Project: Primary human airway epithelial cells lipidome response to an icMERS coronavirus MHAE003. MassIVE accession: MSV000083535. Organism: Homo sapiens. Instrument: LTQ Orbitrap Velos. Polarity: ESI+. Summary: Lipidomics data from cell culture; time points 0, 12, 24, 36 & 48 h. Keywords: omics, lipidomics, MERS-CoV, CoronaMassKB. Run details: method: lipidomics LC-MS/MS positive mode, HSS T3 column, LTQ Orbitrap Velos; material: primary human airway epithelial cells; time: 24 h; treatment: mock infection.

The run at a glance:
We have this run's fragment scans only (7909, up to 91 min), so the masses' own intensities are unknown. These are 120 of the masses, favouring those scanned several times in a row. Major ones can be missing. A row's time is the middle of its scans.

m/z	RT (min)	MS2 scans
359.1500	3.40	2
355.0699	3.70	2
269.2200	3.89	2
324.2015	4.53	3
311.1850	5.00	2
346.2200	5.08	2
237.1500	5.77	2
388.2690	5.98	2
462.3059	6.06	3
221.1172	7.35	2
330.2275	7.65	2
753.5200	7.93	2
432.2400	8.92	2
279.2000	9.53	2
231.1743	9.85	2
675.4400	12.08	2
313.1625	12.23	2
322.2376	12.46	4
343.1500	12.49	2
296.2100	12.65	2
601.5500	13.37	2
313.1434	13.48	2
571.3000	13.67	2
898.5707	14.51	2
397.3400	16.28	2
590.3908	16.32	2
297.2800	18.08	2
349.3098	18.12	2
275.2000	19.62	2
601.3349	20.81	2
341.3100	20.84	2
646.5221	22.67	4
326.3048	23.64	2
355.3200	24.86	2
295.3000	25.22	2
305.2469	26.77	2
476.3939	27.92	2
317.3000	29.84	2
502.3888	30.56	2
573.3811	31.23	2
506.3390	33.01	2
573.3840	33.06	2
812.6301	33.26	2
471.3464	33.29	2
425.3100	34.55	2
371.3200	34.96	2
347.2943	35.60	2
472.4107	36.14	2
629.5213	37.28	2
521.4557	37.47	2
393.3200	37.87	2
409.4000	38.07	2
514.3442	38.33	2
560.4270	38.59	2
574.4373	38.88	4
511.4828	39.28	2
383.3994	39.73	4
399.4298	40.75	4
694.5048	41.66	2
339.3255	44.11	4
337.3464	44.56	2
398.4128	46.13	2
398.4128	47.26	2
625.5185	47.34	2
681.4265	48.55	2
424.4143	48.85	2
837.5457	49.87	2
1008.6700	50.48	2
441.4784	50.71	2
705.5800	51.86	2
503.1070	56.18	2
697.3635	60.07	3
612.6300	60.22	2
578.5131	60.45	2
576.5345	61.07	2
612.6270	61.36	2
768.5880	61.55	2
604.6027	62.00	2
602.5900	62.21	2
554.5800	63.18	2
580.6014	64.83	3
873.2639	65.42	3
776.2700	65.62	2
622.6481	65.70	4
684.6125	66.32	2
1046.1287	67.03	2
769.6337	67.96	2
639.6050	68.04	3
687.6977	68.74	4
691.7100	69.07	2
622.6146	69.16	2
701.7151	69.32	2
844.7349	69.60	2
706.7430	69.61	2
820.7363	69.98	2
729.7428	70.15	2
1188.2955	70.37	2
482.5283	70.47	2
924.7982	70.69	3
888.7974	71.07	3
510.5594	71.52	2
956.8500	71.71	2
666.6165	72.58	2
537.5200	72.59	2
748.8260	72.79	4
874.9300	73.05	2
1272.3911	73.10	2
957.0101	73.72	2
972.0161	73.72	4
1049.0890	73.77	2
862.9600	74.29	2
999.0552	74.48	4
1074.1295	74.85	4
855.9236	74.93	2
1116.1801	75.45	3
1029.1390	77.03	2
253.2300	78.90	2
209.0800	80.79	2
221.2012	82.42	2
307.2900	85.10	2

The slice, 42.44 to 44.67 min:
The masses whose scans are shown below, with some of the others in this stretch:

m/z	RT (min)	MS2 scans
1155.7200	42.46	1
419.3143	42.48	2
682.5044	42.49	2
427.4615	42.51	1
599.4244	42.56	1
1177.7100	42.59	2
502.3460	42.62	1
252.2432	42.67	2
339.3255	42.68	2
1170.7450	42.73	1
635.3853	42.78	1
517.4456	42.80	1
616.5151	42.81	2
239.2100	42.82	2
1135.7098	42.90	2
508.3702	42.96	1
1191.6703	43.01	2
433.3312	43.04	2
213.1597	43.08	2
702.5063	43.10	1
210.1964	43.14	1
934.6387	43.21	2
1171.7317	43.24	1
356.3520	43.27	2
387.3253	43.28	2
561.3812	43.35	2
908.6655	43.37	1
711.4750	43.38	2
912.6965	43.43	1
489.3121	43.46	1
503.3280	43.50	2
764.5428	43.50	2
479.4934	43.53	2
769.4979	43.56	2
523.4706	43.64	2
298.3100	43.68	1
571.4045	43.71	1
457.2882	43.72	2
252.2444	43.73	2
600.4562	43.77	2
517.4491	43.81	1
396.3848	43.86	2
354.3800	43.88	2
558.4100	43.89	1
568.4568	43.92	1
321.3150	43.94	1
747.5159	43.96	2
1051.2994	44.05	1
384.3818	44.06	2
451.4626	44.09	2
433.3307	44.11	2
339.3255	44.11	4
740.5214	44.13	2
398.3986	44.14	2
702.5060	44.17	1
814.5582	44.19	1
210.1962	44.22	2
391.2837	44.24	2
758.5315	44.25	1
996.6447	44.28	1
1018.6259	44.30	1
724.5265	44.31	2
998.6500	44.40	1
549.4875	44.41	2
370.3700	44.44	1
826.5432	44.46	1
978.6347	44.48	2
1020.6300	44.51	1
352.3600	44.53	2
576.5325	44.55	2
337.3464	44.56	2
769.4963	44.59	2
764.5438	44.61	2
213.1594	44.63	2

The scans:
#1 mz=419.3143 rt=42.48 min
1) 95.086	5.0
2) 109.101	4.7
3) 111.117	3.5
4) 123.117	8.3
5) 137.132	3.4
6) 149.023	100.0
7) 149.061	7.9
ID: Ion C26H43O4+, likely [M+H]+ of C26H42O4; structure open. Estimated probability 0.94.
Assigned peaks: 149.061: C9H9O2+; 149.023: C8H5O3+; 123.117: C9H15+; 109.101: C8H13+; 95.086: C7H11+

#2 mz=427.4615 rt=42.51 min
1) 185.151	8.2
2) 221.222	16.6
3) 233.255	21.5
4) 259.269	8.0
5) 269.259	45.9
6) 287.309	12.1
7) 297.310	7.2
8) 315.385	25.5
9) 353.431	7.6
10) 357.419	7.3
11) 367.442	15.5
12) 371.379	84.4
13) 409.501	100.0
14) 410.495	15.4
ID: Neutral losses: C2H4O2 to 367.442.

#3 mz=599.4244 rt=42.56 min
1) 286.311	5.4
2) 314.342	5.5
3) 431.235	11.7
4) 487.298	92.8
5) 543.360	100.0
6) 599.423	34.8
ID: Ion C37H60O4P+, likely [M+H]+ of C37H59O4P; structure open. Estimated probability 0.84.
Assigned peaks: 599.423: C37H60O4P+ precursor; 543.360: C33H52O4P+; 487.298: C29H44O4P+; 431.235: C25H36O4P+

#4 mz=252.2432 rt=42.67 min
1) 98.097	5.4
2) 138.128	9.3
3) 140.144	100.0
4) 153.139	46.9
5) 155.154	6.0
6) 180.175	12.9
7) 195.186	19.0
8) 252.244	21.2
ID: Ion C15H30N3+, likely [M+H]+ of C15H29N3; structure open. Estimated probability 0.98.
Assigned peaks: 252.244: C15H30N3+ precursor; 195.186: C12H23N2+; 180.175: C12H22N+; 155.154: C9H19N2+; 153.139: C9H17N2+; 140.144: C9H18N+; 138.128: C9H16N+; 98.097: C6H12N+

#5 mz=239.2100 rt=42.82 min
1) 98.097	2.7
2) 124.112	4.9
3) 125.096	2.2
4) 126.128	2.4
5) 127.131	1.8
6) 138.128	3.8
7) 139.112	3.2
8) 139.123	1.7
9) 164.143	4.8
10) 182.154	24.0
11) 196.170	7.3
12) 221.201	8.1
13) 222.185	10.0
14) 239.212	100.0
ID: Ion formula C14H27N2O+; adduct and structure open. Estimated probability 0.95.
Assigned peaks: 239.212: C14H27N2O+ precursor; 222.185: C14H24NO+; 221.201: C14H25N2+; 196.170: C12H22NO+; 182.154: C11H20NO+; 164.143: C11H18N+; 139.123: C8H15N2+; 139.112: C9H15O+; 138.128: C9H16N+; 126.128: C8H16N+; 125.096: C8H13O+; 124.112: C8H14N+; 98.097: C6H12N+

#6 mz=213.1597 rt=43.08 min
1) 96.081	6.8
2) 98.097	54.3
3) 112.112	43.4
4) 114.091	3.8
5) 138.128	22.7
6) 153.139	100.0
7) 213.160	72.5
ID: Ion C11H21N2O2+, likely [M+H]+ of C11H20N2O2; structure open. Estimated probability 0.90.
Assigned peaks: 213.160: C11H21N2O2+ precursor; 153.139: C9H17N2+; 138.128: C9H16N+; 112.112: C7H14N+; 98.097: C6H12N+; 96.081: C6H10N+

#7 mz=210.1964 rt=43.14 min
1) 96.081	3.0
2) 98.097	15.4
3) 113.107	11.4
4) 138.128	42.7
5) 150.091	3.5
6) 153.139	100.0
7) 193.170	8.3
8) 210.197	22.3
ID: Ion C12H24N3+, likely [M+H]+ of C12H23N3; structure open. Estimated probability 0.85.
Assigned peaks: 210.197: C12H24N3+ precursor; 193.170: C12H21N2+; 153.139: C9H17N2+; 138.128: C9H16N+; 113.107: C6H13N2+; 98.097: C6H12N+

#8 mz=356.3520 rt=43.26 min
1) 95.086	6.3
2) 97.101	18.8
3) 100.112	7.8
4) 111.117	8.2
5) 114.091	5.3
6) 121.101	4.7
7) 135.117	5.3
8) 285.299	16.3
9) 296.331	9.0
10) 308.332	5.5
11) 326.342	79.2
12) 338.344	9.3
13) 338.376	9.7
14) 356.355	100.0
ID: Ion C22H46NO2+, likely [M+H]+ of C22H45NO2; structure open. Estimated probability 0.94.
Assigned peaks: 356.355: C22H46NO2+ precursor; 338.344: C22H44NO+; 326.342: C21H44NO+; 308.332: C21H42N+; 296.331: C20H42N+; 135.117: C10H15+; 121.101: C9H13+; 114.091: C6H12NO+; 111.117: C8H15+; 100.112: C6H14N+; 97.101: C7H13+; 95.086: C7H11+

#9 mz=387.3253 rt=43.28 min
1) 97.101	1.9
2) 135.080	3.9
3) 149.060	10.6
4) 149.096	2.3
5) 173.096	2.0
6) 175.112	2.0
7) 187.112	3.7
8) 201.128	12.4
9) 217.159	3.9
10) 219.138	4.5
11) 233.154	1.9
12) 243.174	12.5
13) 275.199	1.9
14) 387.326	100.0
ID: Formula only (level 4): ion C26H43O2+; adduct uncertain.
Assigned peaks: 387.326: C26H43O2+ precursor; 275.199: C18H27O2+; 243.174: C17H23O+; 233.154: C15H21O2+; 219.138: C14H19O2+; 217.159: C15H21O+; 201.128: C14H17O+; 187.112: C13H15O+; 175.112: C12H15O+; 173.096: C12H13O+; 149.096: C10H13O+; 149.060: C9H9O2+; 135.080: C9H11O+; 97.101: C7H13+

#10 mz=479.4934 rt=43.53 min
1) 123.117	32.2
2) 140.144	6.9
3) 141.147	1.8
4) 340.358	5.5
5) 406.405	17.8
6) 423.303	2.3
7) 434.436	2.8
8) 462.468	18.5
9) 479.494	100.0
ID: Ion C31H63N2O+, likely [M+H]+ of C31H62N2O; structure open. Estimated probability 0.98.
Assigned peaks: 479.494: C31H63N2O+ precursor; 462.468: C31H60NO+; 434.436: C29H56NO+; 406.405: C27H52NO+; 340.358: C22H46NO+; 140.144: C9H18N+; 123.117: C9H15+
Possible structures for C31H62N2O [M+H]+ (probability): CCCCCCCCCCCCCCCCCCCCCC(=O)NC1CC(C)(C)NC(C)(C)C1 (in silico): 0.22; none of these: 0.78

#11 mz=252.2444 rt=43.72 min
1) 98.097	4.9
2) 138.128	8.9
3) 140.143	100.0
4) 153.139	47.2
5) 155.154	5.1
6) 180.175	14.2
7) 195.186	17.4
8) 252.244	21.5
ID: Ion C15H30N3+, likely [M+H]+ of C15H29N3; structure open. Estimated probability 0.98.
Assigned peaks: 252.244: C15H30N3+ precursor; 195.186: C12H23N2+; 180.175: C12H22N+; 155.154: C9H19N2+; 153.139: C9H17N2+; 140.143: C9H18N+; 138.128: C9H16N+; 98.097: C6H12N+

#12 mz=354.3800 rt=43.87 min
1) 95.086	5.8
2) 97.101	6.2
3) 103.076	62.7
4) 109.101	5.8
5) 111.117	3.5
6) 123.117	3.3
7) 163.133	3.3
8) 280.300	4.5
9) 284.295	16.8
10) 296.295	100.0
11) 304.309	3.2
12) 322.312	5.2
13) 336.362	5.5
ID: Low-mass fragments fit 109.101 C8H13+, 97.101 C7H13+, 95.086 C7H11+.

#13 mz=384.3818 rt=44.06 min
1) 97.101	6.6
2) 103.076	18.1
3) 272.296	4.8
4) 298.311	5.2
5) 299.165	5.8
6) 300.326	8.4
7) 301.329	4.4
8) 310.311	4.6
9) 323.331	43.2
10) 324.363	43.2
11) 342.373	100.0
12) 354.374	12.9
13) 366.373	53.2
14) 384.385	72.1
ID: Best ion formula, uncertain: C24H50NO2+. Estimated probability 0.78.
Assigned peaks: 384.385: C24H50NO2+ precursor; 366.373: C24H48NO+; 354.374: C23H48NO+; 342.373: C22H48NO+; 324.363: C22H46N+; 323.331: C22H43O+; 310.311: C20H40NO+; 300.326: C19H42NO+; 298.311: C19H40NO+; 272.296: C17H38NO+; 103.076: C5H11O2+; 97.101: C7H13+

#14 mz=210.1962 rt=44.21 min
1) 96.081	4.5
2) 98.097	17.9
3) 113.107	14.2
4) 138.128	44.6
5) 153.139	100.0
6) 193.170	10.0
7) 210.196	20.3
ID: Ion C12H24N3+, likely [M+H]+ of C12H23N3; structure open. Estimated probability 0.85.
Assigned peaks: 210.196: C12H24N3+ precursor; 193.170: C12H21N2+; 153.139: C9H17N2+; 138.128: C9H16N+; 113.107: C6H13N2+; 98.097: C6H12N+; 96.081: C6H10N+

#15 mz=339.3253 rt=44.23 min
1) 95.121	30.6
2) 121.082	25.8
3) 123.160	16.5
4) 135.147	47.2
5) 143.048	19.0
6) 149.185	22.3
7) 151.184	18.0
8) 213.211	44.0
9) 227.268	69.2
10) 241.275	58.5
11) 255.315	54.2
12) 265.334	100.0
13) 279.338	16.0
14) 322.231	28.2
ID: Ion formula C22H43O2+; adduct and structure open. A better scan would help confirm this. Some main peaks are unassigned, so the spectrum may be mixed.

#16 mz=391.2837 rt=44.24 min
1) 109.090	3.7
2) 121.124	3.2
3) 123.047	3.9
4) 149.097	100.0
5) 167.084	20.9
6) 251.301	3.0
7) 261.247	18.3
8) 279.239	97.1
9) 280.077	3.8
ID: Best ion formula, uncertain: C24H39O4+. Some main peaks are unassigned, so the spectrum may be mixed.

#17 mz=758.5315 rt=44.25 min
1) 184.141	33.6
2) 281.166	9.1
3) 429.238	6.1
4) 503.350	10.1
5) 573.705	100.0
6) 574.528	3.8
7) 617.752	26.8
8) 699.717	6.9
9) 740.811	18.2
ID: Best ion formula, uncertain: C41H77NO9P+. Some main peaks are unassigned, so the spectrum may be mixed.

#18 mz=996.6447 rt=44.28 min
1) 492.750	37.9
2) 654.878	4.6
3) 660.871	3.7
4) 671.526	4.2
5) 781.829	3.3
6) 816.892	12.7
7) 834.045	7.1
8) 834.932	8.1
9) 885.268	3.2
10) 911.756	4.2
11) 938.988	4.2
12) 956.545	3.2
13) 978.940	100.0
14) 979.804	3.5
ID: Best ion formula, uncertain: C50H94NO18+. This ion alone may not settle the call. Some main peaks are unassigned, so the spectrum may be mixed.

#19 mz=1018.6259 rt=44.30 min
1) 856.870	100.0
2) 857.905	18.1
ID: Best ion formula, uncertain: C50H93NNaO18+. A better scan would help confirm this.

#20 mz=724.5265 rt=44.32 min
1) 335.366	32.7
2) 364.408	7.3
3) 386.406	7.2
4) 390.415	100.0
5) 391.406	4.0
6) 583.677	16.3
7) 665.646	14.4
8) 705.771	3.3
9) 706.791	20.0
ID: Best ion formula, uncertain: C41H75NO7P+. Some main peaks are unassigned, so the spectrum may be mixed.

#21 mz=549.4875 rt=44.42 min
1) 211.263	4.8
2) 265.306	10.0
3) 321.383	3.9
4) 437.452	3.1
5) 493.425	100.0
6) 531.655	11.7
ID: Ion C35H65O4+, likely [M+H-H2O]+ of C35H66O5; structure open. A better scan would help confirm this. Estimated probability 0.85.
Assigned peaks: 493.425: C31H57O4+

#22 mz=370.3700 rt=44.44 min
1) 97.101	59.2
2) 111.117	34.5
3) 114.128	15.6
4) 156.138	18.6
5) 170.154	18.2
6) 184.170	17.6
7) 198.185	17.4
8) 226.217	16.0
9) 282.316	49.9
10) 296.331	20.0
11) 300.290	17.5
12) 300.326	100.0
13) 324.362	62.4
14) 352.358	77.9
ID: Low-mass fragments fit 114.128 C7H16N+, 111.117 C8H15+, 97.101 C7H13+.

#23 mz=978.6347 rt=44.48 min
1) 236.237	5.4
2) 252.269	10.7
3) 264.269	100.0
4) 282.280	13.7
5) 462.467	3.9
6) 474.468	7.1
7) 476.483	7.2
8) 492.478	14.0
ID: Ion C50H92NO17+, likely [M+H-H2O]+ of C50H93NO18; structure open. Estimated probability 0.99. Class: Sphingolipids.
Assigned peaks: 492.478: C32H62NO2+; 476.483: C32H62NO+; 474.468: C32H60NO+; 282.280: C18H36NO+; 264.269: C18H34N+; 252.269: C17H34N+; 236.237: C16H30N+
Possible structures for C50H93NO18 [M+H-H2O]+ (probability): CCCCCCCCCCCCCC=CC(O)C(COC1OC(CO)C(OC2OC(CO)C(OC3OC(CO)C(O)C(O)C3O)C(O)C2O)C(O)C1O)NC(=O)CCCCCCCCCCCCC: 0.24; iGb3Cer d18:1/14:0, CCCCCCCCCCCCCC=CC(O)C(COC1OC(CO)C(OC2OC(CO)C(O)C(OC3OC(CO)C(O)C(O)C3O)C2O)C(O)C1O)NC(=O)CCCCCCCCCCCCC: 0.14; none of these: 0.62

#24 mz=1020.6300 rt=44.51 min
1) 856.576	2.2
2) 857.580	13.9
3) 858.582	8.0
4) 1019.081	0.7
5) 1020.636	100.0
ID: Best ion formula, uncertain: C50H93NNaO18+. The selected precursor is its M+2 isotope peak. Estimated probability 0.61.

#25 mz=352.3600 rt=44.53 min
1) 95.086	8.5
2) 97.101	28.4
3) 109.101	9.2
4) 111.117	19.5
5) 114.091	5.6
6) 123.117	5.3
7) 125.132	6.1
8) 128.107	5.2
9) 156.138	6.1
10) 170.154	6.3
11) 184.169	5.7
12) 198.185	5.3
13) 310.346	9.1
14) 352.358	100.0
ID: [M+H]+ of C23H45NO; a weak lead is amylamine-C18:1, CCCCCCCCC=CCCCCCCCC(=O)NCCCCC or something close to it. Estimated probability 0.52.
Assigned peaks: 352.358: C23H46NO+ precursor; 310.346: C21H44N+; 198.185: C12H24NO+; 184.169: C11H22NO+; 170.154: C10H20NO+; 156.138: C9H18NO+; 128.107: C7H14NO+; 125.132: C9H17+; 123.117: C9H15+; 114.091: C6H12NO+; 111.117: C8H15+; 109.101: C8H13+; 97.101: C7H13+; 95.086: C7H11+

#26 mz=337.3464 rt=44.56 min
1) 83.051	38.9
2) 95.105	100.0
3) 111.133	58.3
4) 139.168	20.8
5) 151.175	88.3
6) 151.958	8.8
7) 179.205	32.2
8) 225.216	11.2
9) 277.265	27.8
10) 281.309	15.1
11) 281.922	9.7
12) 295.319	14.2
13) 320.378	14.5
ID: Ion formula C23H45O+; adduct and structure open. A better scan would help confirm this. Some main peaks are unassigned, so the spectrum may be mixed.

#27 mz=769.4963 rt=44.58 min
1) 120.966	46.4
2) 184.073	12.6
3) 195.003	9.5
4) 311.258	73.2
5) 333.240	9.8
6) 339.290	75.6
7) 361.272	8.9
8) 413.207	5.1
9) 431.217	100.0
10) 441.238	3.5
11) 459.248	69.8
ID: Best ion formula, uncertain: C40H75NaO10P+. Estimated probability 0.69. Class: Glycerophospholipids.
Assigned peaks: 339.290: C21H39O3+; 311.258: C19H35O3+; 195.003: C3H9NaO6P+

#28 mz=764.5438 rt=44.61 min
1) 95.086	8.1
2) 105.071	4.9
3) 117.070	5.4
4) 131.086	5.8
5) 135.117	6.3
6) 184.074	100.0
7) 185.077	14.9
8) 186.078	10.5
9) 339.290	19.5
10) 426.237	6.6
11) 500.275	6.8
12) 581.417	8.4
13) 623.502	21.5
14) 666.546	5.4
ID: Best ion formula, uncertain: C40H79NO10P+. Estimated probability 0.53.
Assigned peaks: 666.546: C36H77NO7P+; 623.502: C34H72O7P+; 581.417: C30H62O8P+; 339.290: C21H39O3+; 184.074: C5H15NO4P+; 135.117: C10H15+; 131.086: C10H11+; 117.070: C9H9+; 105.071: C8H9+; 95.086: C7H11+

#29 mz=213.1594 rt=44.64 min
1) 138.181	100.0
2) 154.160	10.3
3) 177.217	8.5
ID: Best ion formula, uncertain: C11H21N2O2+. Some main peaks are unassigned, so the spectrum may be mixed.

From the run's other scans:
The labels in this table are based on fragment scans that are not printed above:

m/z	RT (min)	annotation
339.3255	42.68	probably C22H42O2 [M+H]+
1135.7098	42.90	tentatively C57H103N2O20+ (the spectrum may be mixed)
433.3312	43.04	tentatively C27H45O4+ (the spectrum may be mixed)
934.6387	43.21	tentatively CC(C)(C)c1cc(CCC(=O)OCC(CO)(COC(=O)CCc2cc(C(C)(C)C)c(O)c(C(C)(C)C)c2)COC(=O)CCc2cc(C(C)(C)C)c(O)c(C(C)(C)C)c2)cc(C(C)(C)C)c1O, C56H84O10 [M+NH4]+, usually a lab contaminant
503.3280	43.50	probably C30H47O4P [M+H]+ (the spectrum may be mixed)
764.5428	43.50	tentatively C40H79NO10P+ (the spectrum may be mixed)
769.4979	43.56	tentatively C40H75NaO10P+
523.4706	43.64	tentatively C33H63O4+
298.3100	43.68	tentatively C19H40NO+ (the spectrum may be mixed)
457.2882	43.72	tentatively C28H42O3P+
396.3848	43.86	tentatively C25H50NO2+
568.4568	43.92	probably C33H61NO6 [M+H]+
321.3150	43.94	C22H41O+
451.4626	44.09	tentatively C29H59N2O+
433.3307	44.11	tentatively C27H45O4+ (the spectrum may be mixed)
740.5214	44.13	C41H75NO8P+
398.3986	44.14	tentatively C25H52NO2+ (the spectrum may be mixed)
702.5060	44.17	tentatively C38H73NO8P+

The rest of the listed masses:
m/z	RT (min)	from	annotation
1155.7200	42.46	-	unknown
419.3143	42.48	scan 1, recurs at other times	probably C26H42O4 [M+H]+ (perhaps background, or a peak's tail)
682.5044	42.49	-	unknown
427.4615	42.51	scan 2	unknown
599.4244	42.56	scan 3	probably C37H59O4P [M+H]+
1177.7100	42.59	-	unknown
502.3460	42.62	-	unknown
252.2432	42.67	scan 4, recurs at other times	probably C15H29N3 [M+H]+ (perhaps background, or a peak's tail)
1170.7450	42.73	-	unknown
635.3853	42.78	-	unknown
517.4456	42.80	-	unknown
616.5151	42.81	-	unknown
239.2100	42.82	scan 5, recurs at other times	C14H27N2O+ (perhaps background, or a peak's tail)
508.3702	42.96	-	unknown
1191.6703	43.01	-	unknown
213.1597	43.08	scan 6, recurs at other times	probably C11H20N2O2 [M+H]+ (perhaps background, or a peak's tail)
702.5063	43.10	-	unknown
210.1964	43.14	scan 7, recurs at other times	probably C12H23N3 [M+H]+ (perhaps background, or a peak's tail)
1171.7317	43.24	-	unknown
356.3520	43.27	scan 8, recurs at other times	probably C22H45NO2 [M+H]+ (perhaps background, or a peak's tail)
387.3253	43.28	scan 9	C26H43O2+
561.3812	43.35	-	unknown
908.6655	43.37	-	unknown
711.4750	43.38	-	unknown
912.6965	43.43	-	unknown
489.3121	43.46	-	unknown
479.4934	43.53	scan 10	probably C31H62N2O [M+H]+
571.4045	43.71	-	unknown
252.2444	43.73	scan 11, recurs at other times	probably C15H29N3 [M+H]+ (perhaps background, or a peak's tail)
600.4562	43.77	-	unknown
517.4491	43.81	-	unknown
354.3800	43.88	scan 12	unknown
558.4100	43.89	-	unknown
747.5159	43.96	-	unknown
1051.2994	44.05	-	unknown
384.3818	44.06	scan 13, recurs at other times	tentatively C24H50NO2+ (perhaps background, or a peak's tail)
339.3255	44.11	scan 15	probably C22H43O2+ (the spectrum may be mixed)
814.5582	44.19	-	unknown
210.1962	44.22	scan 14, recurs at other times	probably C12H23N3 [M+H]+ (perhaps background, or a peak's tail)
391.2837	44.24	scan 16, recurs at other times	tentatively C24H39O4+ (the spectrum may be mixed) (perhaps background, or a peak's tail)
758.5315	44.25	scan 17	tentatively C41H77NO9P+ (the spectrum may be mixed)
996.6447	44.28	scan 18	tentatively C50H94NO18+ (the spectrum may be mixed)
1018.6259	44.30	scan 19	tentatively C50H93NNaO18+
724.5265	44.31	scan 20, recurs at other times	tentatively C41H75NO7P+ (the spectrum may be mixed) (perhaps background, or a peak's tail)
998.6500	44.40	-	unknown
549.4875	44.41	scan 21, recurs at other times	probably C35H66O5 [M+H-H2O]+ (perhaps background, or a peak's tail)
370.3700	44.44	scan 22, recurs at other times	unknown (perhaps background, or a peak's tail)
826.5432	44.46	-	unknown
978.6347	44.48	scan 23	probably C50H93NO18 [M+H-H2O]+
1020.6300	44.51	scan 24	perhaps an isotope peak of C50H93NNaO18+
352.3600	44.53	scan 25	tentatively amylamine-C18:1 or an isomer, C23H45NO [M+H]+, usually a lab contaminant
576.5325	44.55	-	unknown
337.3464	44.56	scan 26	probably C23H45O+ (the spectrum may be mixed)
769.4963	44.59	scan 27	tentatively C40H75NaO10P+
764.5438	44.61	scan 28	tentatively C40H79NO10P+
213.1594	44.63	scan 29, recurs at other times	tentatively C11H21N2O2+ (the spectrum may be mixed) (perhaps background, or a peak's tail)